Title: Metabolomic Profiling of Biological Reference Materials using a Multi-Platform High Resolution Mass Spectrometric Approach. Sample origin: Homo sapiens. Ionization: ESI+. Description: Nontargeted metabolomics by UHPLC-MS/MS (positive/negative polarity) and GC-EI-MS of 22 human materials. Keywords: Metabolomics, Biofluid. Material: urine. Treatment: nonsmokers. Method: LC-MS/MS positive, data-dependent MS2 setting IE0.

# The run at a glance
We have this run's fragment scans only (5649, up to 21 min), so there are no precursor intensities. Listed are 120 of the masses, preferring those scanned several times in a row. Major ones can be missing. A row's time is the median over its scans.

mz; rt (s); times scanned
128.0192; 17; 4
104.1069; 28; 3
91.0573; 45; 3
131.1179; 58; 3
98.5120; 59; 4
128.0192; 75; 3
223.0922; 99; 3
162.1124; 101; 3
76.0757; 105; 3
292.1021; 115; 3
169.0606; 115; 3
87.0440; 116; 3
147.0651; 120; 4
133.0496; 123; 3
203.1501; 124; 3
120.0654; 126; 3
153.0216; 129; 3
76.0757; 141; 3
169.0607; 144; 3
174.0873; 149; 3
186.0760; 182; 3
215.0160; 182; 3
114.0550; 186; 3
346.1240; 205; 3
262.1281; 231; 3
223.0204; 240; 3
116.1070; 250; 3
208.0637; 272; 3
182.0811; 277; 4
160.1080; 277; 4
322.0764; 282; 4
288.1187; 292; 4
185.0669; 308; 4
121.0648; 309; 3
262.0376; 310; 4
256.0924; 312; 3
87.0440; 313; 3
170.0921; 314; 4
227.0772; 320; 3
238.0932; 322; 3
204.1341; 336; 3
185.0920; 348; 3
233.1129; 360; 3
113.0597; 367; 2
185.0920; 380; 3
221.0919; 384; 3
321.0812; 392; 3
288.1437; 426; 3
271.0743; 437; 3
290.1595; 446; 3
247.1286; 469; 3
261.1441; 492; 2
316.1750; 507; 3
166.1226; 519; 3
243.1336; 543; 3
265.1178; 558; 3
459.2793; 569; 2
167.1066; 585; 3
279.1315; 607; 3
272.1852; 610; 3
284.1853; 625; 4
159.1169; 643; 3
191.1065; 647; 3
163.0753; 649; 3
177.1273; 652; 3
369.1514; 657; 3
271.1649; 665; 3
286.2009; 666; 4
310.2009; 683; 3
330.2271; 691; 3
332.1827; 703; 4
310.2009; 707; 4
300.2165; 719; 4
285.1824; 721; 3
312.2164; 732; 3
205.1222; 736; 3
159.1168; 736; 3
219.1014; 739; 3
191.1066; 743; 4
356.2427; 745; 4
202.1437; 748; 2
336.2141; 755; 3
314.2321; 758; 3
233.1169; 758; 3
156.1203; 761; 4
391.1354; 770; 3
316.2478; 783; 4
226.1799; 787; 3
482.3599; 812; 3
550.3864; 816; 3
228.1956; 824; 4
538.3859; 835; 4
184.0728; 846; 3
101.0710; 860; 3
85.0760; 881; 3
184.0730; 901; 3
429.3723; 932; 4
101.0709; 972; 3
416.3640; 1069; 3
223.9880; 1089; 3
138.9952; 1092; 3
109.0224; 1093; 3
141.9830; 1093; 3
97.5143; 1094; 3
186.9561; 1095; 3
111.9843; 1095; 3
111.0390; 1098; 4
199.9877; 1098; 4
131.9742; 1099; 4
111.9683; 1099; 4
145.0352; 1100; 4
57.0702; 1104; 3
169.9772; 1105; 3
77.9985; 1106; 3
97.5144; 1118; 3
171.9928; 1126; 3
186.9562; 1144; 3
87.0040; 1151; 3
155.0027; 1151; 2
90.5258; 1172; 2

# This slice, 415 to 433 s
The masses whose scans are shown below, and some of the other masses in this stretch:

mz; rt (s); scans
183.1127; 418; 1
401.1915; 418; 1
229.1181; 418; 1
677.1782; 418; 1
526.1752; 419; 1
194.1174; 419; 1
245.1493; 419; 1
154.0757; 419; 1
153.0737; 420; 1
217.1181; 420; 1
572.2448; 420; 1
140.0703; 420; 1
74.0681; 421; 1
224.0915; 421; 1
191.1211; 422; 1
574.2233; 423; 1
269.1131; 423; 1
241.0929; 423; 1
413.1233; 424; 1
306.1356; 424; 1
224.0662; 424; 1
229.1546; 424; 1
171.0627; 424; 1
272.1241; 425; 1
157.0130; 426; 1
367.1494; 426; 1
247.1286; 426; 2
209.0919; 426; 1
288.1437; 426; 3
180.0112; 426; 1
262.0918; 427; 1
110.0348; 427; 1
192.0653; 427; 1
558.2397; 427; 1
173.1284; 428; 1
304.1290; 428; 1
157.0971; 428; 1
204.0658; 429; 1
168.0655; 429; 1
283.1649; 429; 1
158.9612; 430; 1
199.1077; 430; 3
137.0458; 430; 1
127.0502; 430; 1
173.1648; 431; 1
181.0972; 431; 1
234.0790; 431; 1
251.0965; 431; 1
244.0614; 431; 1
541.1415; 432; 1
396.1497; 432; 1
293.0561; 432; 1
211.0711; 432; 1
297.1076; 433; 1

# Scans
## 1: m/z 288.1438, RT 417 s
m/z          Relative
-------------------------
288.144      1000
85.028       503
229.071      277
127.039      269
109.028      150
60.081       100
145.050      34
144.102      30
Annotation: The ion is C13H22NO6+. (p = 1.00).
Annotated peaks: 288.144: precursor; 229.071: C10H13O6+ (C3H9N lost); 145.050: C6H9O4+; 144.102: C7H14NO2+; 127.039: C6H7O3+; 109.028: C6H5O2+; 85.028: C4H5O2+; 60.081: C3H10N+

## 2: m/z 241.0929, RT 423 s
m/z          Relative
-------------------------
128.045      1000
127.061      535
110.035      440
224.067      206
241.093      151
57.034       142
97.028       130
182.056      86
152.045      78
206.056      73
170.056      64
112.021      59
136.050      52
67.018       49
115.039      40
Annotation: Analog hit: Acadesine | NC(=O)c1ncn(C2OC(CO)C(O)C2O)c1N | [M+H]+ | delta -18.0106 | -H2O. Ion formula C9H13N4O4+. The formula is firmer than the structure.
Annotated peaks: 241.093: precursor; 224.067: C9H10N3O4+ (NH3 lost); 206.056: C9H8N3O3+ (H2O + NH3 lost); 170.056: C6H8N3O3+ (C3H5NO lost); 152.045: C6H6N3O2+ (C3H7NO2 lost); 136.050: C6H6N3O+; 128.045: C4H6N3O2+; 127.061: C4H7N4O+; 115.039: C5H7O3+; 110.035: C4H4N3O+; 97.028: C5H5O2+; 67.018: C4H3O+; 57.034: C3H5O+

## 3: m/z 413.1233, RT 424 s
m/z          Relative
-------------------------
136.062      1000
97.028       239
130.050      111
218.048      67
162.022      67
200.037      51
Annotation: C15H21N6O6S+; most likely C15H20N6O6S as [M+H]+. No structure assigned. (p = 0.99).
Annotated peaks: 218.048: C8H12NO4S+; 200.037: C8H10NO3S+; 162.022: C5H8NO3S+; 136.062: C5H6N5+; 130.050: C5H8NO3+; 97.028: C5H5O2+
Ranked candidates for C15H20N6O6S [M+H]+: CC(=O)NC(CSCC1OC(n2cnc3c(N)ncnc32)C(O)C1O)C(=O)O (in silico), p=0.22; none of these, p=0.78

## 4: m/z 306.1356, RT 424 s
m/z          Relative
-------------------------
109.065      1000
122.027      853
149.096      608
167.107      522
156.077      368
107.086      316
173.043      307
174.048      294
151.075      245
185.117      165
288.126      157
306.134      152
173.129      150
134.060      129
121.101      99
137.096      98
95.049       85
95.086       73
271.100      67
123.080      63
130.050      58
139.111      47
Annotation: Tentative composition C16H20NO5+. (p = 0.61).
Annotated peaks: 306.134: precursor; 185.117: C10H17O3+; 167.107: C10H15O2+; 151.075: C9H11O2+; 149.096: C10H13O+; 139.111: C9H15O+; 137.096: C9H13O+; 134.060: C8H8NO+; 130.050: C5H8NO3+; 123.080: C8H11O+; 121.101: C9H13+; 109.065: C7H9O+; 107.086: C8H11+; 95.086: C7H11+; 95.049: C6H7O+

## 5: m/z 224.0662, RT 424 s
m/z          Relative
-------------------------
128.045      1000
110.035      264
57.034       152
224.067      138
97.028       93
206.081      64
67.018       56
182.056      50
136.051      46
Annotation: The ion is C9H10N3O4+. (p = 0.98).
Annotated peaks: 224.067: precursor; 182.056: C7H8N3O3+ (C2H2O lost); 136.051: C6H6N3O+ (C3H4O3 lost); 128.045: C4H6N3O2+ (C5H4O2 lost); 110.035: C4H4N3O+; 97.028: C5H5O2+; 67.018: C4H3O+; 57.034: C3H5O+

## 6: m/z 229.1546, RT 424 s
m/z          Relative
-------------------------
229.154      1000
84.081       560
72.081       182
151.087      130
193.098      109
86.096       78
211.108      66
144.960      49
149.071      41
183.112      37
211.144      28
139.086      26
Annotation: C11H21N2O3+; most likely C11H20N2O3 as [M+H]+. No structure assigned. (p = 0.87).
Annotated peaks: 229.154: precursor; 211.144: C11H19N2O2+ (H2O lost); 183.112: C9H15N2O2+ (C2H6O lost); 151.087: C8H11N2O+; 149.071: C8H9N2O+; 139.086: C7H11N2O+ (C4H10O2 lost); 86.096: C5H12N+; 84.081: C5H10N+; 72.081: C4H10N+

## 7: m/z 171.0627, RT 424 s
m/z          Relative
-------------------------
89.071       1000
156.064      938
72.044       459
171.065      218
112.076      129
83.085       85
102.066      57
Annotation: Tentative composition C6H12NaO4+. Another ion of the same compound would help confirm this.

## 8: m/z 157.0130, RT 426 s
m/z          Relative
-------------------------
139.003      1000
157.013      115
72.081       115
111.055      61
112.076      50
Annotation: C6H5O5+; most likely C6H4O5 as [M+H]+. No structure assigned. (p = 0.98).
Ranked candidates for C6H4O5 [M+H]+: 2,5-Furandicarboxylic acid, O=C(O)c1ccc(C(=O)O)o1, p=0.19; 2-hydroxy-6-oxopyran-4-carboxylic acid, O=C(O)c1cc(O)oc(=O)c1, p=0.05; furo[2,3-d][1,3]dioxole-5-carboxylic acid, O=C(O)c1cc2c(o1)OCO2, p=0.03; none of these, p=0.73

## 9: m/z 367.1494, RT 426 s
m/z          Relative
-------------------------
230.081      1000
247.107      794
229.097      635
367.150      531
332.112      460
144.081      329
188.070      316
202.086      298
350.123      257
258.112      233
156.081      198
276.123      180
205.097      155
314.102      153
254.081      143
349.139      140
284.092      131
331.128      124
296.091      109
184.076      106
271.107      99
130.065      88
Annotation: Likely 1-beta-D-Glucopyranosyl-L-tryptophan, NC(Cc1cn(C2OC(CO)C(O)C(O)C2O)c2ccccc12)C(=O)O or a close isomer (C17H22N2O7, [M+H]+). (p = 0.75).
Annotated peaks: 367.150: precursor; 350.123: C17H20NO7+ (NH3 lost); 349.139: C17H21N2O6+ (H2O lost); 332.112: C17H18NO6+ (H2O + NH3 lost); 331.128: C17H19N2O5+ (2 H2O lost); 314.102: C17H16NO5+ (2 H2O + NH3 lost); 296.091: C17H14NO4+; 284.092: C16H14NO4+; 276.123: C15H18NO4+ (C2H5NO3 lost); 271.107: C15H15N2O3+; 258.112: C15H16NO3+; 254.081: C15H12NO3+; 247.107: C13H15N2O3+; 230.081: C13H12NO3+; 229.097: C13H13N2O2+; 205.097: C11H13N2O2+; 202.086: C12H12NO2+; 188.070: C11H10NO2+; 184.076: C12H10NO+; 156.081: C11H10N+; 144.081: C10H10N+; 130.065: C9H8N+

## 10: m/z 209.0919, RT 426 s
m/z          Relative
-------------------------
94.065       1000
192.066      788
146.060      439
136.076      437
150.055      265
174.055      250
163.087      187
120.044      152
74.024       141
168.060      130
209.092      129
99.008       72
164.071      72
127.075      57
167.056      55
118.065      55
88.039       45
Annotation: Kynurenine, C10H12N2O3, [M+H]+, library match (level 2). SMILES Nc1ccccc1C(=O)CC(N)C(=O)O.
Annotated peaks: 209.092: precursor; 192.066: C10H10NO3+ (NH3 lost); 174.055: C10H8NO2+ (H2O + NH3 lost); 164.071: C9H10NO2+ (CH3NO lost); 163.087: C9H11N2O+ (CH2O2 lost); 150.055: C8H8NO2+ (C2H5NO lost); 146.060: C9H8NO+ (CH5NO2 lost); 136.076: C8H10NO+ (C2H3NO2 lost); 120.044: C7H6NO+ (C3H7NO2 lost); 118.065: C8H8N+ (C2H5NO3 lost); 99.008: C4H3O3+; 94.065: C6H8N+; 88.039: C3H6NO2+; 74.024: C2H4NO2+

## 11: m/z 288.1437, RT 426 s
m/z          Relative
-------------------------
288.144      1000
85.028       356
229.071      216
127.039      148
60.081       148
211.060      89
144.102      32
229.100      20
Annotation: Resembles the [M+H]+ spectrum of CAR 4:1;O2 (m/z 262.1285); the precursor differs by +C2H2. Formula C13H21NO6, [M+H]+. Likely change: C2H2 more (two carbons and a double bond). The formula is firmer than the structure.
Annotated peaks: 288.144: precursor; 229.071: C10H13O6+ (C3H9N lost); 211.060: C10H11O5+; 144.102: C7H14NO2+; 127.039: C6H7O3+; 85.028: C4H5O2+; 60.081: C3H10N+

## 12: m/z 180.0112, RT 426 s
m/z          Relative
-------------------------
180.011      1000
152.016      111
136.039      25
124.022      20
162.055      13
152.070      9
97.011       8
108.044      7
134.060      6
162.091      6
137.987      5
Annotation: Tentative composition C8H6NO2S+. (p = 0.90).
Annotated peaks: 180.011: precursor; 152.016: C7H6NOS+ (CO lost); 136.039: C7H6NO2+ (CS lost); 124.022: C6H6NS+ (C2O2 lost); 108.044: C6H6NO+ (C2OS lost); 97.011: C5H5S+ (C3HNO2 lost)

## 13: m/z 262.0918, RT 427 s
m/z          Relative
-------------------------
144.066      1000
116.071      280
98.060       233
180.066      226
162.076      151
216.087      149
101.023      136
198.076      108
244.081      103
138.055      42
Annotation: [M+H]+ of C10H15NO7, probably 2-(3-carboxypropanoylamino)hexanedioic acid, O=C(O)CCCC(NC(=O)CCC(=O)O)C(=O)O. (p = 0.74).
Annotated peaks: 244.081: C10H14NO6+ (H2O lost); 216.087: C9H14NO5+ (CH2O2 lost); 198.076: C9H12NO4+ (CH2O2 + H2O lost); 180.066: C9H10NO3+; 162.076: C6H12NO4+; 144.066: C6H10NO3+; 138.055: C7H8NO2+; 116.071: C5H10NO2+; 101.023: C4H5O3+; 98.060: C5H8NO+
Ranked candidates for C10H15NO7 [M+H]+: 2-(3-carboxypropanoylamino)hexanedioic acid, O=C(O)CCCC(NC(=O)CCC(=O)O)C(=O)O, p=0.74; none of these, p=0.26

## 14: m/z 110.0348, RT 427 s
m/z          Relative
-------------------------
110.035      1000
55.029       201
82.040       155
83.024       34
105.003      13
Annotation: The ion is C4H4N3O+. (p = 0.92).
Annotated peaks: 110.035: precursor; 83.024: C3H3N2O+ (HCN lost); 82.040: C3H4N3+ (CO lost); 55.029: C2H3N2+ (C2HNO lost)

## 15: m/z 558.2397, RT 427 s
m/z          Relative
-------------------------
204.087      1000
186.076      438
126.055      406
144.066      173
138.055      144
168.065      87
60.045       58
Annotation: The ion is C22H40NO15+. (p = 0.99). Likely class: Organooxygen compounds.
Annotated peaks: 204.087: C8H14NO5+; 186.076: C8H12NO4+; 168.065: C8H10NO3+; 144.066: C6H10NO3+; 138.055: C7H8NO2+; 126.055: C6H8NO2+; 60.045: C2H6NO+

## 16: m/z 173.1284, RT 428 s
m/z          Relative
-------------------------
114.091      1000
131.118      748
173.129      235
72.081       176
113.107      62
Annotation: Neutral formula C8H16N2O2 ([M+H]+); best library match N-(4-acetamidobutyl)acetamide, SMILES CC(=O)NCCCCNC(C)=O.
Annotated peaks: 173.129: precursor; 131.118: C6H15N2O+ (C2H2O lost); 114.091: C6H12NO+ (C2H5NO lost); 113.107: C6H13N2+ (C2H4O2 lost); 72.081: C4H10N+

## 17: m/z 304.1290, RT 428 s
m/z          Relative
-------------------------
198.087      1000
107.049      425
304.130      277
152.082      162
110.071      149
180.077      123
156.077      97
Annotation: C15H18N3O4+; most likely C15H17N3O4 as [M+H]+. No structure assigned. (p = 0.99).
Annotated peaks: 304.130: precursor; 198.087: C8H12N3O3+; 180.077: C8H10N3O2+; 156.077: C6H10N3O2+; 152.082: C7H10N3O+; 110.071: C5H8N3+; 107.049: C7H7O+

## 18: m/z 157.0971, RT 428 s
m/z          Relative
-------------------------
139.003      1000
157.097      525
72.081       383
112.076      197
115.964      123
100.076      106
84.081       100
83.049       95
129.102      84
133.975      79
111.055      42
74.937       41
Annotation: C7H13N2O2+; most likely C7H12N2O2 as [M+H]+. No structure assigned.

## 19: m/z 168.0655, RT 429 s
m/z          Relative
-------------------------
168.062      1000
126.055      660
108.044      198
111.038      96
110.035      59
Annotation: Putatively 3-Hydroxyacetaminophen (C8H9NO3, [M+H]+): CC(=O)Nc1ccc(O)c(O)c1.
Annotated peaks: 126.055: C6H8NO2+ (C2H2O lost); 108.044: C6H6NO+ (C2H4O2 lost)

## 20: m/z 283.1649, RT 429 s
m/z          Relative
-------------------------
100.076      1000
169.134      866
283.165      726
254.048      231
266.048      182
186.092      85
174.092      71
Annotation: The ion is C14H23N2O4+. (p = 0.97).
Annotated peaks: 283.165: precursor; 186.092: C12H12NO+; 174.092: C11H12NO+; 169.134: C9H17N2O+; 100.076: C5H10NO+

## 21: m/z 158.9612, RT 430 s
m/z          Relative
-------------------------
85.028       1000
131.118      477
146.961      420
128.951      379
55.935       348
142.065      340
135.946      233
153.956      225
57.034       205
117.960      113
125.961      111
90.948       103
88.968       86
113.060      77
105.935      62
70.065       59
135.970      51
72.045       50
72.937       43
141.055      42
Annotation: Likely inorganic or metal-containing ion. (p = 0.80)

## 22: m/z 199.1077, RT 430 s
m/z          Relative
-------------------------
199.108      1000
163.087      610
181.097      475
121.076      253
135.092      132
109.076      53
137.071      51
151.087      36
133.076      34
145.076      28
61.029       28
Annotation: C9H15N2O3+; most likely C9H14N2O3 as [M+H]+. No structure assigned. (p = 0.99). Likely class: Diazines.
Annotated peaks: 199.108: precursor; 181.097: C9H13N2O2+ (H2O lost); 163.087: C9H11N2O+ (2 H2O lost); 151.087: C8H11N2O+ (CH4O2 lost); 145.076: C9H9N2+ (3 H2O lost); 137.071: C7H9N2O+ (C2H6O2 lost); 135.092: C8H11N2+ (CH2O2 + H2O lost); 133.076: C8H9N2+; 121.076: C7H9N2+ (C2H6O3 lost); 109.076: C6H9N2+ (C3H6O3 lost); 61.029: C2H5O2+
Ranked candidates for C9H14N2O3 [M+H]+: 2-Methyl-3-(2',3',4'-trihydroxybutyl)pyrazine, Cc1nccnc1CC(O)C(O)CO, p=0.26; 4-(6-methylpyrazin-2-yl)butane-1,2,3-triol, Cc1cncc(CC(O)C(O)CO)n1, p=0.22; none of these, p=0.52

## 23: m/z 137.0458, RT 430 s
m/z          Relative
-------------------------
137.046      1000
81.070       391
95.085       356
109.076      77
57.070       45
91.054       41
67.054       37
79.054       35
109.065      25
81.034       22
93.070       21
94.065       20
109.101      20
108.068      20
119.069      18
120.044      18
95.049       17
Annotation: C5H5N4O+; most likely C5H4N4O as [M+H]+. No structure assigned.

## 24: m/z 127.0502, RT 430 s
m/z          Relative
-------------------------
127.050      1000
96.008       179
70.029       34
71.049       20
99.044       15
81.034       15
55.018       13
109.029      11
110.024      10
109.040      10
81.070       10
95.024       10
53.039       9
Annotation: The ion is C5H7N2O2+. (p = 1.00).
Annotated peaks: 127.050: precursor; 110.024: C5H4NO2+ (NH3 lost); 109.040: C5H5N2O+ (H2O lost); 96.008: C4H2NO2+ (CH5N lost); 95.024: C4H3N2O+ (CH4O lost); 71.049: C4H7O+ (CN2O lost); 70.029: C3H4NO+ (C2H3NO lost); 55.018: C3H3O+ (C2H4N2O lost); 53.039: C4H5+ (CH2N2O2 lost)

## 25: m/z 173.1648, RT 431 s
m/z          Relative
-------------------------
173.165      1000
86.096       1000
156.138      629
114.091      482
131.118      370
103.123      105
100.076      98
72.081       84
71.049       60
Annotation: C9H21N2O+; most likely C9H20N2O as [M+H]+. No structure assigned. (p = 0.99). Likely class: Carboximidic acids and derivatives.
Annotated peaks: 173.165: precursor; 156.138: C9H18NO+ (NH3 lost); 131.118: C6H15N2O+ (C3H6 lost); 114.091: C6H12NO+ (C3H9N lost); 103.123: C5H15N2+ (C4H6O lost); 100.076: C5H10NO+ (C4H11N lost); 86.096: C5H12N+ (C4H9NO lost); 72.081: C4H10N+; 71.049: C4H7O+
Ranked candidates for C9H20N2O [M+H]+: N-(5-aminopentyl)butanamide, CCCC(=O)NCCCCCN (in silico), p=0.10; N-(5-aminopentyl)-2-methylpropanamide, CC(C)C(=O)NCCCCCN, p=0.09; none of these, p=0.81

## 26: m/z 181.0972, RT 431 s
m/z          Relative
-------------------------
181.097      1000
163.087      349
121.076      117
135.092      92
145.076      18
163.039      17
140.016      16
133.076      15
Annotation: Elutes with scan 22, and the two masses fit one molecule, C9H14N2O3, as [M+H]+ there and [M+H-H2O]+ here. So this ion is probably C9H13N2O2+.
Annotated peaks: 181.097: precursor; 163.087: C9H11N2O+ (H2O lost); 145.076: C9H9N2+ (2 H2O lost); 135.092: C8H11N2+ (CH2O2 lost); 133.076: C8H9N2+ (CH4O2 lost); 121.076: C7H9N2+ (C2H4O2 lost)

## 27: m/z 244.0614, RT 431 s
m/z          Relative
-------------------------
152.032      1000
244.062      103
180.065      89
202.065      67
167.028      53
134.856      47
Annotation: C8H15NNaO4S+; most likely C8H15NO4S as [M+Na]+. No structure assigned. Another ion of the same compound would help confirm this. (p = 0.93).
Annotated peaks: 244.062: precursor; 152.032: C5H7NNaO3+ (C3H8OS lost)

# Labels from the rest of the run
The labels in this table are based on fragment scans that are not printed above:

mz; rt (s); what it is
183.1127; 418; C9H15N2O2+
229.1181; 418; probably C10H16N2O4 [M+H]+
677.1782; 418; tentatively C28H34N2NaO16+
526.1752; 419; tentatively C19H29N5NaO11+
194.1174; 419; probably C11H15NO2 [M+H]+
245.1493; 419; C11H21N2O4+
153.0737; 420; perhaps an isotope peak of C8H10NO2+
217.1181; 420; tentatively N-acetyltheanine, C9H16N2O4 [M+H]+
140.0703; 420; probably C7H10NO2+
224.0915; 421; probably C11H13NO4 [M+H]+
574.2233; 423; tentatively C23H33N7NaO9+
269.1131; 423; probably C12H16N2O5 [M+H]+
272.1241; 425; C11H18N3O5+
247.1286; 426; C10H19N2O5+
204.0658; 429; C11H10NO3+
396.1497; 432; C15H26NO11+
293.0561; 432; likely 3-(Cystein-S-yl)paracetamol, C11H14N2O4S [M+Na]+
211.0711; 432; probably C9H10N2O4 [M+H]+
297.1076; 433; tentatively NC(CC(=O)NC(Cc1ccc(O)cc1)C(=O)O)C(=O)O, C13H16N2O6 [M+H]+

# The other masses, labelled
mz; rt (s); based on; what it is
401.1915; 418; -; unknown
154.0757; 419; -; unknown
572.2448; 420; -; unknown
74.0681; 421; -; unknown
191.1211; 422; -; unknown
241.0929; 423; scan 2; C9H13N4O4+
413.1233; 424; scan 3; probably C15H20N6O6S [M+H]+
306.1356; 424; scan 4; tentatively C16H20NO5+
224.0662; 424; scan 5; C9H10N3O4+
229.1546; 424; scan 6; probably C11H20N2O3 [M+H]+
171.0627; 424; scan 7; tentatively C6H12NaO4+
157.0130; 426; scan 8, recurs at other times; probably C6H4O5 [M+H]+ (perhaps background, or a peak's tail)
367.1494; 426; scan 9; likely 1-beta-D-Glucopyranosyl-L-tryptophan or an isomer, C17H22N2O7 [M+H]+
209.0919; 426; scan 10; putatively Kynurenine, C10H12N2O3 [M+H]+
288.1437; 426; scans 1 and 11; probably C13H21NO6 [M+H]+
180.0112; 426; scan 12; tentatively C8H6NO2S+
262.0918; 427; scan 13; likely 2-(3-carboxypropanoylamino)hexanedioic acid, C10H15NO7 [M+H]+
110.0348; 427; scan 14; C4H4N3O+
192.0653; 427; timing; probably [M+H-NH3]+ of the molecule that gives 209.0919 (putatively Kynurenine)
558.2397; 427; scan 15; C22H40NO15+
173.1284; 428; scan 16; putatively N-(4-acetamidobutyl)acetamide, C8H16N2O2 [M+H]+
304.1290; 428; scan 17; probably C15H17N3O4 [M+H]+
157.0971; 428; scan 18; probably C7H12N2O2 [M+H]+
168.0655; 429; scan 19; putatively 3-Hydroxyacetaminophen, C8H9NO3 [M+H]+
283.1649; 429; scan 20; C14H23N2O4+
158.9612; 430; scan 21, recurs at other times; probably an inorganic or metal-containing ion (perhaps background, or a peak's tail)
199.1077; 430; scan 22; probably C9H14N2O3 [M+H]+
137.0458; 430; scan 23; probably C5H4N4O [M+H]+
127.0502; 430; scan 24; C5H7N2O2+
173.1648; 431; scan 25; probably C9H20N2O [M+H]+
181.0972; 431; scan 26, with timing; probably [M+H-H2O]+ of the molecule that gives 199.1077 (C9H14N2O3)
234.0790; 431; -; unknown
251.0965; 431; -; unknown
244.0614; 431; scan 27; probably C8H15NO4S [M+Na]+
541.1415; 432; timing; probably [2M+H]+ of the molecule that gives 293.0561 (likely 3-(Cystein-S-yl)paracetamol)

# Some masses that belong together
- At 426 s, 2 masses probably come from one molecule, putatively Kynurenine (C10H12N2O3): 209.0919 [M+H]+ and 192.0653 [M+H-NH3]+.
- At 430 s, 2 masses probably come from one molecule, C9H14N2O3: 199.1077 [M+H]+ and 181.0972 [M+H-H2O]+.
- At 432 s, 2 masses probably come from one molecule, likely 3-(Cystein-S-yl)paracetamol (C11H14N2O4S): 293.0561 [M+Na]+ and 541.1415 [2M+H]+.